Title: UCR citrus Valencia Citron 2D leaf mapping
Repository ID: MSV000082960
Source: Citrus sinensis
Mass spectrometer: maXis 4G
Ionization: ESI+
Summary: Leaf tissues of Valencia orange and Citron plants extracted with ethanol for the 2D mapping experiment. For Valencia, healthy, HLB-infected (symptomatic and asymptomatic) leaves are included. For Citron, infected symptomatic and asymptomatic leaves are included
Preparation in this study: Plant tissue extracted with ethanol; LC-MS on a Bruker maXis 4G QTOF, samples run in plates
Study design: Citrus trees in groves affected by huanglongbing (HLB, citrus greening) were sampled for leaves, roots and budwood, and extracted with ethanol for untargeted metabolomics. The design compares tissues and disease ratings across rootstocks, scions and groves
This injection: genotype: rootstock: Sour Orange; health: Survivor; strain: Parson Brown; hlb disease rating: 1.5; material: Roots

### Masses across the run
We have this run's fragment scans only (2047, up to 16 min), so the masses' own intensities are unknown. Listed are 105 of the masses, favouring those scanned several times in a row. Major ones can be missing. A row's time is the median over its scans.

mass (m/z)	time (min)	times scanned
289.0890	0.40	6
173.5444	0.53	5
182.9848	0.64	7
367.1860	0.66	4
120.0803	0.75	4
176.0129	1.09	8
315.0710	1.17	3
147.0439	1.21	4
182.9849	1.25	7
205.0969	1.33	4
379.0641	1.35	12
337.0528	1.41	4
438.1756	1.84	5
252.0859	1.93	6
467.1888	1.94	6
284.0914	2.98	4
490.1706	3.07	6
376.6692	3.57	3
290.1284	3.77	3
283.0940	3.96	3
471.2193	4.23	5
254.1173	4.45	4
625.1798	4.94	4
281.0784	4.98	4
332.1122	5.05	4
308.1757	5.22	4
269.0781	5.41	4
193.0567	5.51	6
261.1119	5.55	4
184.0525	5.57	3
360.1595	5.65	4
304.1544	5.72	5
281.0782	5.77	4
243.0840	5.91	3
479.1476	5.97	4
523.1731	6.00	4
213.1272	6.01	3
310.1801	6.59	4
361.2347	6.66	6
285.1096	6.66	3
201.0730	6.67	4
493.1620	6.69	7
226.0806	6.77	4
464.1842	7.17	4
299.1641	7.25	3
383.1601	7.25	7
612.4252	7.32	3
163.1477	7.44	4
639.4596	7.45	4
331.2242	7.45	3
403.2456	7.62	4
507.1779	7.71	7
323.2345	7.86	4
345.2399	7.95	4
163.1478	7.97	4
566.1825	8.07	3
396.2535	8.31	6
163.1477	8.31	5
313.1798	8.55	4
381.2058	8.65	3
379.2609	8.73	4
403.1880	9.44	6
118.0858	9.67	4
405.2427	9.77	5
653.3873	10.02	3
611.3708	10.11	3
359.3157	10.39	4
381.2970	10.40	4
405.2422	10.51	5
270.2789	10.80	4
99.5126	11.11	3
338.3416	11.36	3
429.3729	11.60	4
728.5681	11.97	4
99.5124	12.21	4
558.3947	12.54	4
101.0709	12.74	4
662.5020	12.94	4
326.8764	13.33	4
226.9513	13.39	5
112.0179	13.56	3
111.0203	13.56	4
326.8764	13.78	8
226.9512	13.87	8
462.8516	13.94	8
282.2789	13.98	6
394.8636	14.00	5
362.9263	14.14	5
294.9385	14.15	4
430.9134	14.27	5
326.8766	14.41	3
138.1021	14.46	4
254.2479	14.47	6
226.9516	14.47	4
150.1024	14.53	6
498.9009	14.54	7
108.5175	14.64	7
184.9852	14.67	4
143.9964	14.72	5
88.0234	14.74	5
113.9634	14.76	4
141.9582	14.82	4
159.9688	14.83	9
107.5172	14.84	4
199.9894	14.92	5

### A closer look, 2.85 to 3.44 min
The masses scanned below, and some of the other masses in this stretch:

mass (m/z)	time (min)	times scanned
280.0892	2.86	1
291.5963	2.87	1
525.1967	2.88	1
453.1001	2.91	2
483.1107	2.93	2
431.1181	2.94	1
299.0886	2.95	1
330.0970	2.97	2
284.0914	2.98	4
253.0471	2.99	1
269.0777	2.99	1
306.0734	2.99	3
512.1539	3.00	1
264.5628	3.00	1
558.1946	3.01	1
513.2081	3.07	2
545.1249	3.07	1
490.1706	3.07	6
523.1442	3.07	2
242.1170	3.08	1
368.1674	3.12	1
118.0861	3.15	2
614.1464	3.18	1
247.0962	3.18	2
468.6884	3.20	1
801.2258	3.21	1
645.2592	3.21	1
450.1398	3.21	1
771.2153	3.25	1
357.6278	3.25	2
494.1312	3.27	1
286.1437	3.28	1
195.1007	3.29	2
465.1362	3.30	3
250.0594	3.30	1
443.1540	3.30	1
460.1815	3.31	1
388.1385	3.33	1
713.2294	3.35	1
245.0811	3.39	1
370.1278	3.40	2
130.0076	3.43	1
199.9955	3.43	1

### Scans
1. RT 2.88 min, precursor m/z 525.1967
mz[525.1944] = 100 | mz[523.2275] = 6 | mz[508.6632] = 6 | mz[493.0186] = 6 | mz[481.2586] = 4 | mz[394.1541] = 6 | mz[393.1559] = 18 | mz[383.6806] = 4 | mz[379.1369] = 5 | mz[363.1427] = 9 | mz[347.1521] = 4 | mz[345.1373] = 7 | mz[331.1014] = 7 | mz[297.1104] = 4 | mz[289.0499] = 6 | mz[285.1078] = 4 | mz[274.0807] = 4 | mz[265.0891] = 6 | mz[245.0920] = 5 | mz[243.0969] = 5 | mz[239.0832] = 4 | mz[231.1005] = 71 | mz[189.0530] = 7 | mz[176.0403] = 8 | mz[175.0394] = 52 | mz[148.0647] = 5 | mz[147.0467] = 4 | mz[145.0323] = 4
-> [M+H]+ of C25H32O12; a weak lead is CC(C)=CCc1cc2ccc(=O)oc2cc1OC1OC(CO)C(O)C(O)C1OC1OCC(O)(CO)C1O or something close to it.
Annotated peaks:
- m/z 175.0394 C10H7O3+
- m/z 231.1005 C14H15O3+
- m/z 297.1104 C18H17O4+
- m/z 331.1014 C14H19O9+
- m/z 345.1373 C12H25O11+
- m/z 363.1427 C19H23O7+
- m/z 379.1369 C19H23O8+
- m/z 525.1944 C25H33O12+ (precursor)

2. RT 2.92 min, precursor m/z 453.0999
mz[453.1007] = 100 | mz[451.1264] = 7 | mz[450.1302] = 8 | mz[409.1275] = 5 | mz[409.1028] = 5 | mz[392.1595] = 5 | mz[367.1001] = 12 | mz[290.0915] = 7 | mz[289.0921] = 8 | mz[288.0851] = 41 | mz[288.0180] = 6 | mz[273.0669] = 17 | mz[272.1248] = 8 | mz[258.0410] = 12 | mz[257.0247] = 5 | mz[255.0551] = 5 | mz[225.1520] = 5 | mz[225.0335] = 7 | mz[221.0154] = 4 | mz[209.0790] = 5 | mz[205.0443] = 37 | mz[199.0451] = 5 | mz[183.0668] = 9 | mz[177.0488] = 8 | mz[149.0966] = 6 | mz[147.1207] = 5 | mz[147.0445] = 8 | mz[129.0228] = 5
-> Composition C18H22NaO12+; not identified further. A better scan would help confirm this.

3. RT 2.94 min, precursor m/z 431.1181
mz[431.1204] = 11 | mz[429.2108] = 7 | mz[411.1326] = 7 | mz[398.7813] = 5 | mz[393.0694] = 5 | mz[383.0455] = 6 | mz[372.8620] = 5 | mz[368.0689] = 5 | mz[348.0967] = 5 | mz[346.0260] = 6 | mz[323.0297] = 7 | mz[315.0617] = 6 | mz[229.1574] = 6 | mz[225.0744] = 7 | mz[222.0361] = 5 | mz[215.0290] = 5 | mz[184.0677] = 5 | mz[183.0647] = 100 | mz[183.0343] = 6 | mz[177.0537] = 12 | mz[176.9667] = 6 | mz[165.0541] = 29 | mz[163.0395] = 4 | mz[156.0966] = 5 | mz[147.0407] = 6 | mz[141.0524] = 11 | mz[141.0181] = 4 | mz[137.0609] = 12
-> Best ion formula, uncertain: C18H23O12+.
Annotated peaks:
- m/z 141.0181 C6H5O4+
- m/z 163.0395 C9H7O3+
- m/z 165.0541 C9H9O3+
- m/z 176.9667 C4HO8+
- m/z 177.0537 C10H9O3+
- m/z 183.0647 C9H11O4+
- m/z 225.0744 C11H13O5+
- m/z 431.1204 C18H23O12+ (precursor)

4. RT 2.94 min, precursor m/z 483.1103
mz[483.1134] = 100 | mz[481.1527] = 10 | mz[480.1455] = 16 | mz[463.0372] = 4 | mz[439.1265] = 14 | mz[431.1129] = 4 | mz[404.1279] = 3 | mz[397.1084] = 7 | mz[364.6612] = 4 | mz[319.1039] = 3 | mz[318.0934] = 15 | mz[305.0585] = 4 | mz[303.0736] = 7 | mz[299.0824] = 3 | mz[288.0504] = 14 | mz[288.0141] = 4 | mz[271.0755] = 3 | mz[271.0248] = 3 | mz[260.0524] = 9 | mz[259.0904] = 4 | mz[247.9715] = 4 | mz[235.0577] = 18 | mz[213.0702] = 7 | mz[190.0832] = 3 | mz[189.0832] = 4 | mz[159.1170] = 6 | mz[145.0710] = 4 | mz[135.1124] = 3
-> Losses from the precursor: C3H2O3 to 397.1084. Low-mass fragments fit 159.1170 C12H15+, 135.1124 C5H15N2O2+.

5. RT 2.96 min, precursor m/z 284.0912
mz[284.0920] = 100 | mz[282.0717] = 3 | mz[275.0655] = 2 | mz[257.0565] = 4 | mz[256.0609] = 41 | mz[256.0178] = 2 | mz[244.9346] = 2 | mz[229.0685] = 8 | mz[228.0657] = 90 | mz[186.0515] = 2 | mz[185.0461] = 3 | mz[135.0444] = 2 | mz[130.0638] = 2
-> Best ion formula, uncertain: C16H14NO4+. A better scan would help confirm this.
Annotated peaks:
- m/z 228.0657 C13H10NO3+ loss of C3H4O
- m/z 284.0920 C16H14NO4+ (precursor)

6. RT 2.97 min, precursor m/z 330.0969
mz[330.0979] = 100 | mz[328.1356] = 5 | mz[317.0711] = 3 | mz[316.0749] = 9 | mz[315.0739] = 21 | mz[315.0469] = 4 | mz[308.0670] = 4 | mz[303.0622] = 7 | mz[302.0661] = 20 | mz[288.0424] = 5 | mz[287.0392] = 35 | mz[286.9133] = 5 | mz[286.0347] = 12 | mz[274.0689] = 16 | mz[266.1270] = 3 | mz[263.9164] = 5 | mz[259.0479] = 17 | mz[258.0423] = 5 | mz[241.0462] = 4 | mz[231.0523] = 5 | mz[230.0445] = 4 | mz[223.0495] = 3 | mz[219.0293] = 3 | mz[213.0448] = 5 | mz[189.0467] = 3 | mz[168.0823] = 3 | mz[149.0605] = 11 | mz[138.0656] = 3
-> Best ion formula, uncertain: C17H16NO6+. This spectrum alone may not be enough to confirm it.

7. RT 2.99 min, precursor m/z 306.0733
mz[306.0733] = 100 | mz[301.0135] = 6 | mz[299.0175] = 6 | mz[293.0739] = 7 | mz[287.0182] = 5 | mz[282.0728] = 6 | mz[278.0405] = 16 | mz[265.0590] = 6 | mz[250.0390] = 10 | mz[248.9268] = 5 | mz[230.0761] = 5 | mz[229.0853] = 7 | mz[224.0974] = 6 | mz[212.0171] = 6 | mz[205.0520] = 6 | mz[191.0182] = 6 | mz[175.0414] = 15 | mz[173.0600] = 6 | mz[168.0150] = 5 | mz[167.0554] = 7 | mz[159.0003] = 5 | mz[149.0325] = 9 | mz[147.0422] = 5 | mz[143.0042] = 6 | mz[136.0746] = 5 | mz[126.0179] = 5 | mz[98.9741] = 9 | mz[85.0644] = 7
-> Composition C16H13NNaO4+; not identified further. Another ion of the same compound would help confirm this.

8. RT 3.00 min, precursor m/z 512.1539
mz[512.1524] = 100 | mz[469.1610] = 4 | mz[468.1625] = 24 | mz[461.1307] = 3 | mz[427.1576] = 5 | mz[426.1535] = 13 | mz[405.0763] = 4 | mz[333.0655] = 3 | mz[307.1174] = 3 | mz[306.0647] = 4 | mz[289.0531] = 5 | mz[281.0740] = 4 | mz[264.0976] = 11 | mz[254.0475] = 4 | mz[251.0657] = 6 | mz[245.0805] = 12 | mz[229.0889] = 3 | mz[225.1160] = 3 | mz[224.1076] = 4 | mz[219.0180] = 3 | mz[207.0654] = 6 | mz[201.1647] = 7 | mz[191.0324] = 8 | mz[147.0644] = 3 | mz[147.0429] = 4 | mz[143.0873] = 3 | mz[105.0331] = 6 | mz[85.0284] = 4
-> Best ion formula, uncertain: C24H27NNaO10+. A better scan would help confirm this.
Annotated peaks:
- m/z 85.0284 C4H5O2+
- m/z 105.0331 C7H5O+
- m/z 147.0429 C9H7O2+
- m/z 147.0644 C6H11O4+
- m/z 191.0324 C10H7O4+
- m/z 207.0654 C11H11O4+
- m/z 229.0889 C17H11N+•
- m/z 245.0805 C14H13O4+
- m/z 254.0475 C5H13NNaO9+
- m/z 264.0976 C15H15NNaO2+
- m/z 289.0531 C9H14NaO9+
- m/z 307.1174 C16H19O6+
- m/z 405.0763 C17H18NaO10+
- m/z 426.1535 C23H24NO7+ loss of CH3NaO3
- m/z 461.1307 C22H23NO10+•
- m/z 468.1625 C23H27NNaO8+ loss of CO2
- m/z 512.1524 C24H27NNaO10+ (precursor)

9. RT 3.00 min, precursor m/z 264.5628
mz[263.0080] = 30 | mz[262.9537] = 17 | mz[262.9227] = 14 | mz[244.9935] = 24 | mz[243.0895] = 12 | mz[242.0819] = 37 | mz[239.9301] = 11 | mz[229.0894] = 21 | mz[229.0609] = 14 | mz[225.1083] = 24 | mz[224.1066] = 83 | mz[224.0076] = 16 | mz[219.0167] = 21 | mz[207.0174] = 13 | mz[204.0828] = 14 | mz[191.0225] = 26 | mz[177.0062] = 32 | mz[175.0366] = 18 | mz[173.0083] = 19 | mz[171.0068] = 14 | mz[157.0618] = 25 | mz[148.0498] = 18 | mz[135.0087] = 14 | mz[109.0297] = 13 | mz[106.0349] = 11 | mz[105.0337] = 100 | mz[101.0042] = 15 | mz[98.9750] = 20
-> Unknown.

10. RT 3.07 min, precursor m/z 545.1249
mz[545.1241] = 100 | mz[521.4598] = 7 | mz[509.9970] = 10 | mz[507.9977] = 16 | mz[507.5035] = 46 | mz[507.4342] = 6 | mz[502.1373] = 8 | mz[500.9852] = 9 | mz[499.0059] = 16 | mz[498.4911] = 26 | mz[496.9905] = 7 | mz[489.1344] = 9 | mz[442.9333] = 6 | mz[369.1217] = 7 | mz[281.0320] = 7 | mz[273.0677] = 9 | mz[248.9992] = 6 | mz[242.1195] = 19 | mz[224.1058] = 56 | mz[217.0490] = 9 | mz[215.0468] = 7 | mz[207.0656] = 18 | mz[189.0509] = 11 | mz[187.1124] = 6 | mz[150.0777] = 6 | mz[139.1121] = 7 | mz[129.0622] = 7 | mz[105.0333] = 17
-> Best ion formula, uncertain: C24H26NaO13+. Another ion of the same compound would help confirm this.

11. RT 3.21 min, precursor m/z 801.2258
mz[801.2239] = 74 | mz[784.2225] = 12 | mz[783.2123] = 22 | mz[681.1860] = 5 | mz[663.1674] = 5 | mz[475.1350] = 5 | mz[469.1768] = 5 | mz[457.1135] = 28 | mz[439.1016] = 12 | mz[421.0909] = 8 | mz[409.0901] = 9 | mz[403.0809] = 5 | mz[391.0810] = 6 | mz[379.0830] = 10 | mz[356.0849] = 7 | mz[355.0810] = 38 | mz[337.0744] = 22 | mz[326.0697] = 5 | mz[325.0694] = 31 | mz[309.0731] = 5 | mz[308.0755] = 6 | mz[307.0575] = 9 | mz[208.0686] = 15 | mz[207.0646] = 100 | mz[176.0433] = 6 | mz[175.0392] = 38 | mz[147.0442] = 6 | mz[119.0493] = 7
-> Ion C38H41O19+, likely [M+H]+ of C38H40O19; structure open. Class: Flavonoids.
Chance of each structure for C38H40O19 [M+H]+:
- 0.14 COc1cc(C=CC(=O)OC2C(c3c(O)c(C4OC(CO)C(O)C(O)C4O)c(O)c4c(=O)cc(-c5ccc(O)cc5)oc34)OC(CO)C(O)C2O)cc(OC)c1O
- 0.09 COc1cc(C=CC(=O)OC2C(c3c(O)c(C4OC(CO)C(O)C(O)C4O)c4oc(-c5ccc(O)cc5)cc(=O)c4c3O)OC(CO)C(O)C2O)cc(OC)c1O
- 0.77 not listed
Annotated peaks:
- m/z 119.0493 C8H7O+
- m/z 147.0442 C9H7O2+
- m/z 175.0392 C10H7O3+
- m/z 207.0646 C11H11O4+
- m/z 325.0694 C18H13O6+
- m/z 337.0744 C12H17O11+
- m/z 355.0810 C19H15O7+
- m/z 391.0810 C22H15O7+
- m/z 403.0809 C23H15O7+
- m/z 409.0901 C22H17O8+
- m/z 421.0909 C23H17O8+
- m/z 439.1016 C23H19O9+
- m/z 457.1135 C23H21O10+
- m/z 663.1674 C34H31O14+
- m/z 783.2123 C38H39O18+ loss of H2O
- m/z 801.2239 C38H41O19+ (precursor)

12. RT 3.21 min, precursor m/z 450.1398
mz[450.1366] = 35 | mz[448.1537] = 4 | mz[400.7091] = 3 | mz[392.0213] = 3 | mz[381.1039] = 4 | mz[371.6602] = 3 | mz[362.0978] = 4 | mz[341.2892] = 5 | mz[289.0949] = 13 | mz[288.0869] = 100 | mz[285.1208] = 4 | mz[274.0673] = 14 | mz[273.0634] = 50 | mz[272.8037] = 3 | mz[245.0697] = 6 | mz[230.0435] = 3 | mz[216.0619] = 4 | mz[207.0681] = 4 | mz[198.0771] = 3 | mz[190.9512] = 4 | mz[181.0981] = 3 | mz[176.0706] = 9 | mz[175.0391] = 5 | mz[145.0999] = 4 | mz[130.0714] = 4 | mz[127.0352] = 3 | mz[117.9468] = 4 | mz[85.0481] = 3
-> Ion C21H24NO10+, likely [M+H]+ of C21H23NO10; structure open.
Annotated peaks:
- m/z 175.0391 C10H7O3+
- m/z 176.0706 C10H10NO2+
- m/z 273.0634 C14H11NO5+•
- m/z 288.0869 C15H14NO5+
- m/z 289.0949 C15H15NO5+•
- m/z 450.1366 C21H24NO10+ (precursor)

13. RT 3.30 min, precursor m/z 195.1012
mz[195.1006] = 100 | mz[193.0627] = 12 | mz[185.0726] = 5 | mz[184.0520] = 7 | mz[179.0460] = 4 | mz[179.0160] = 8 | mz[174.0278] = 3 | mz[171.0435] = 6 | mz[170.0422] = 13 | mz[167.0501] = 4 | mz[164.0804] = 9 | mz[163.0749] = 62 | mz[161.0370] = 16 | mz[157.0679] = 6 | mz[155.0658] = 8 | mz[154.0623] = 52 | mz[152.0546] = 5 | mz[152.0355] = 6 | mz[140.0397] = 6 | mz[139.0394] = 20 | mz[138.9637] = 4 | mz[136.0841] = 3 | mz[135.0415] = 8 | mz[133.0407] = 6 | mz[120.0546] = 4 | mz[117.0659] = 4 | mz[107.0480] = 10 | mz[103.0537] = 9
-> Composition C11H15O3+; not identified further.
Annotated peaks:
- m/z 103.0537 C8H7+ loss of C3H8O3
- m/z 107.0480 C7H7O+ loss of C4H8O2
- m/z 139.0394 C7H7O3+ loss of C4H8
- m/z 154.0623 C8H10O3+•
- m/z 163.0749 C10H11O2+ loss of CH4O
- m/z 195.1006 C11H15O3+ (precursor)

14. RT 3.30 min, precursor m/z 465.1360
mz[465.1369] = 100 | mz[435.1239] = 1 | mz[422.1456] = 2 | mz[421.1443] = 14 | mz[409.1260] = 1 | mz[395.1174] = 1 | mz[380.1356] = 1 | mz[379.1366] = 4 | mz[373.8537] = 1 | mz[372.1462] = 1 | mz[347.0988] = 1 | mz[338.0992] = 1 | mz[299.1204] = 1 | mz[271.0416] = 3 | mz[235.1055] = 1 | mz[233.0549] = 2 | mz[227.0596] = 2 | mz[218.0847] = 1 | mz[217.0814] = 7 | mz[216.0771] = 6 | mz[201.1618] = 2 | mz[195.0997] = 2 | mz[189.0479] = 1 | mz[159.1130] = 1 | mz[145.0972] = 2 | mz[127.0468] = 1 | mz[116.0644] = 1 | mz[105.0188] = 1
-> Composition C20H26NaO11+; not identified further. A better scan would help confirm this.
Annotated peaks:
- m/z 105.0188 C3H5O4+
- m/z 216.0771 C13H12O3+•
- m/z 271.0416 C9H12NaO8+
- m/z 421.1443 C19H26NaO9+ loss of CO2
- m/z 435.1239 C19H24NaO10+ loss of CH2O
- m/z 465.1369 C20H26NaO11+ (precursor)

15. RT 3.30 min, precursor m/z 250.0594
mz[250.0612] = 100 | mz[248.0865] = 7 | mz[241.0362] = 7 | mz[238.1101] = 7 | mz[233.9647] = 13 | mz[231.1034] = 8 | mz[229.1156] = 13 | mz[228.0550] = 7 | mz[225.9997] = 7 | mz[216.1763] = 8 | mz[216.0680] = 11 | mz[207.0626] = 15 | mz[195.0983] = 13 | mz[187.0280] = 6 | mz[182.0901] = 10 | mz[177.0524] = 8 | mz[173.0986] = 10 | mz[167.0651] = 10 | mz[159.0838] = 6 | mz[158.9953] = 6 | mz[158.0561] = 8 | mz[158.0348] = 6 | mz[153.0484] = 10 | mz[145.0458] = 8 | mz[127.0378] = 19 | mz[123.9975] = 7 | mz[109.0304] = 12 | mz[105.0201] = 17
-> Losses from the precursor: C3H9NO2 to 158.9953.

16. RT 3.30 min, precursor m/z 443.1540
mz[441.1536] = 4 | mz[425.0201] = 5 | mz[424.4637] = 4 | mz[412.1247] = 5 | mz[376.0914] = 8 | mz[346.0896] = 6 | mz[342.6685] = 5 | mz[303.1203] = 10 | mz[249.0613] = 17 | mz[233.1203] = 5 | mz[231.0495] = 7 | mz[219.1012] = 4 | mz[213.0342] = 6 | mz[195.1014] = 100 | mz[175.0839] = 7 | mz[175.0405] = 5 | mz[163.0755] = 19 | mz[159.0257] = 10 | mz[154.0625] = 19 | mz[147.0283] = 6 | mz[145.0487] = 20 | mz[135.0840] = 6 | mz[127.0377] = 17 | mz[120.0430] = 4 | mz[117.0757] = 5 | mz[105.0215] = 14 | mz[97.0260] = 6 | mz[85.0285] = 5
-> Ion C20H27O11+, likely [M+H]+ of C20H26O11; structure open.
Annotated peaks:
- m/z 85.0285 C4H5O2+
- m/z 127.0377 C6H7O3+
- m/z 145.0487 C6H9O4+
- m/z 147.0283 C5H7O5+
- m/z 154.0625 C8H10O3+•
- m/z 163.0755 C10H11O2+
- m/z 195.1014 C11H15O3+
- m/z 219.1012 C13H15O3+
- m/z 231.0495 C9H11O7+

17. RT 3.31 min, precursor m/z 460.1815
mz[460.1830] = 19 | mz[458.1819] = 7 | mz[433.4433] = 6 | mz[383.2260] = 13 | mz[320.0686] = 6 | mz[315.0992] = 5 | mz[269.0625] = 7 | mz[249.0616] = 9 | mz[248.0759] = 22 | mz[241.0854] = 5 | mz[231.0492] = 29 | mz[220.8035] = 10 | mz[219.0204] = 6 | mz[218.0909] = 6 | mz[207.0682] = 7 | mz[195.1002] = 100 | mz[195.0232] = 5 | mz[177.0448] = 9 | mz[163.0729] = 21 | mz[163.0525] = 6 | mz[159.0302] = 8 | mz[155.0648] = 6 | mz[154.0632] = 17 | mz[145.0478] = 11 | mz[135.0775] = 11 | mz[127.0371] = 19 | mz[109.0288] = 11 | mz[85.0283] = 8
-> Elutes with scan 16, and the two masses fit one molecule, C20H26O11, as [M+H]+ there and [M+NH4]+ here. So this ion is probably C20H30NO11+.
Annotated peaks:
- m/z 85.0283 C4H5O2+
- m/z 109.0288 C6H5O2+
- m/z 195.1002 C11H15O3+
- m/z 231.0492 C9H11O7+
- m/z 241.0854 C15H13O3+
- m/z 248.0759 C9H14NO7+
- m/z 460.1830 C20H30NO11+ (precursor)

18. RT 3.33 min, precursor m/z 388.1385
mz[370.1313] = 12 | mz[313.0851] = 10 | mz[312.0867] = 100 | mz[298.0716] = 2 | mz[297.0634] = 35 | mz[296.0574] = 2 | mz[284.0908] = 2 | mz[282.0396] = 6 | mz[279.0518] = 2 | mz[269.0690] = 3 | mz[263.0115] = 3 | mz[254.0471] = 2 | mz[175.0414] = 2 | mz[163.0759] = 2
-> Ion C20H22NO7+, likely [M+H]+ of C20H21NO7; structure open.
Annotated peaks:
- m/z 297.0634 C16H11NO5+•
- m/z 312.0867 C17H14NO5+ loss of C3H8O2

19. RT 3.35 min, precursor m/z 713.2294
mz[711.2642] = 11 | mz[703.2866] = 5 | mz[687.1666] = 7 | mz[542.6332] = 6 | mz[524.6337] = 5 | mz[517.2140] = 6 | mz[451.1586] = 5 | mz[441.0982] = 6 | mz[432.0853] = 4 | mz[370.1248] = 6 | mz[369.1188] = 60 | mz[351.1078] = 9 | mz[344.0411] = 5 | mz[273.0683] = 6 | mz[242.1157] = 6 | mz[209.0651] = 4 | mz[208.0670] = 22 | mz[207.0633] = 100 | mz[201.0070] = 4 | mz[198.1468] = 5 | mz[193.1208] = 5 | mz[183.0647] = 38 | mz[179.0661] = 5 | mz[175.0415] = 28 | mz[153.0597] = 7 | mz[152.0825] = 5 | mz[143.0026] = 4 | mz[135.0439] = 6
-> Ion C32H41O18+, likely [M+H]+ of C32H40O18; structure open.

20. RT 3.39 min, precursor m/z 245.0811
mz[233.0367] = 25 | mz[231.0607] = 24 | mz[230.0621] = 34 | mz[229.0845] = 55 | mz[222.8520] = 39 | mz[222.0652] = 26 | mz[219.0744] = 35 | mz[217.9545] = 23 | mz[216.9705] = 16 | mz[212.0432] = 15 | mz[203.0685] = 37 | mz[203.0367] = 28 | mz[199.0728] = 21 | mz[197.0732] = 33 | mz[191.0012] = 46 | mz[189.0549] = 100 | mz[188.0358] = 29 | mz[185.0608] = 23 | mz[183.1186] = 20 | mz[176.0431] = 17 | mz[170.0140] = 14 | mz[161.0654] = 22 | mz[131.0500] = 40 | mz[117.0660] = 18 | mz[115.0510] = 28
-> Best ion formula, uncertain: C14H13O4+.

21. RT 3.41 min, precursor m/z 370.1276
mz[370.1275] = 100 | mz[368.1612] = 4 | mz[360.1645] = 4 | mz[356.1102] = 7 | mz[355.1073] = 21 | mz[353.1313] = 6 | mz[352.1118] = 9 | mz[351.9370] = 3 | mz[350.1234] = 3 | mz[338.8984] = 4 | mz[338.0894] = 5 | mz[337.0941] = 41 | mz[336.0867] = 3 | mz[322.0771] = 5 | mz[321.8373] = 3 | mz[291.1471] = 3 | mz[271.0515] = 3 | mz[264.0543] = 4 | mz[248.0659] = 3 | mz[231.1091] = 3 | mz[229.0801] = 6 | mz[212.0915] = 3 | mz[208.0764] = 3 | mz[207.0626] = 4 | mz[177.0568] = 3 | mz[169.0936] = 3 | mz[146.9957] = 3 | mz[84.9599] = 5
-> Best ion formula, uncertain: C20H20NO6+.

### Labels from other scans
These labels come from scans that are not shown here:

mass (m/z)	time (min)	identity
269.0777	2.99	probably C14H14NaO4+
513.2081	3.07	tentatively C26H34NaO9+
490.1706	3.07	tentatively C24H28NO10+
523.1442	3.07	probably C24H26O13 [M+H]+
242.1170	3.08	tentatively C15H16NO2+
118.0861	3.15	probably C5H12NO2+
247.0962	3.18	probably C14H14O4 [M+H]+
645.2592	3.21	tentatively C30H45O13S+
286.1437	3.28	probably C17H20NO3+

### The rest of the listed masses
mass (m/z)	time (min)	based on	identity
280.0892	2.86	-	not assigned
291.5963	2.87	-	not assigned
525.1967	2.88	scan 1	tentatively CC(C)=CCc1cc2ccc(=O)oc2cc1OC1OC(CO)C(O)C(O)C1OC1OCC(O)(CO)C1O or an isomer, C25H32O12 [M+H]+
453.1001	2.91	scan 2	probably C18H22NaO12+
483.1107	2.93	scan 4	not assigned
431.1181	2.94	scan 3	tentatively C18H23O12+
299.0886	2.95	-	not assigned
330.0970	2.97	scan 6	tentatively C17H16NO6+
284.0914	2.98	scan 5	tentatively C16H14NO4+
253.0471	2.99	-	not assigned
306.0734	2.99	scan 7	probably C16H13NNaO4+
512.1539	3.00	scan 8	tentatively C24H27NNaO10+
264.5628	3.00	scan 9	not assigned
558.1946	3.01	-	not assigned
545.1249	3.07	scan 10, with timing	probably [M+Na]+ of the molecule that gives 523.1442 (C24H26O13)
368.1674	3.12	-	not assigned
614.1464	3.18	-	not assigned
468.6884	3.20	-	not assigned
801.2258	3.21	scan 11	probably C38H40O19 [M+H]+
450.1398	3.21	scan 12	probably C21H23NO10 [M+H]+
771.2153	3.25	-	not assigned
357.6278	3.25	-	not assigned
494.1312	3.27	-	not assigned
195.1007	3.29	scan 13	C11H15O3+
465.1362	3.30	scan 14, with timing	probably [M+Na]+ of the molecule that gives 443.1540 (C20H26O11)
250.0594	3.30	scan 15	not assigned
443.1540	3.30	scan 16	probably C20H26O11 [M+H]+
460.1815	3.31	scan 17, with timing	probably [M+NH4]+ of the molecule that gives 443.1540 (C20H26O11)
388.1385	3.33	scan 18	probably C20H21NO7 [M+H]+
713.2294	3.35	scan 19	probably C32H40O18 [M+H]+
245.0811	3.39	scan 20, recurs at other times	tentatively C14H13O4+ (perhaps background, or a peak's tail)
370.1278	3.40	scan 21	tentatively C20H20NO6+
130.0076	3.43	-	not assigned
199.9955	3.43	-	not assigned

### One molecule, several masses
- At 3.07 min, 2 masses probably come from one molecule, C24H26O13: 523.1442 [M+H]+ and 545.1249 [M+Na]+.
- At 3.30 min, 3 masses probably come from one molecule, C20H26O11: 443.1540 [M+H]+, 465.1362 [M+Na]+ and 460.1815 [M+NH4]+.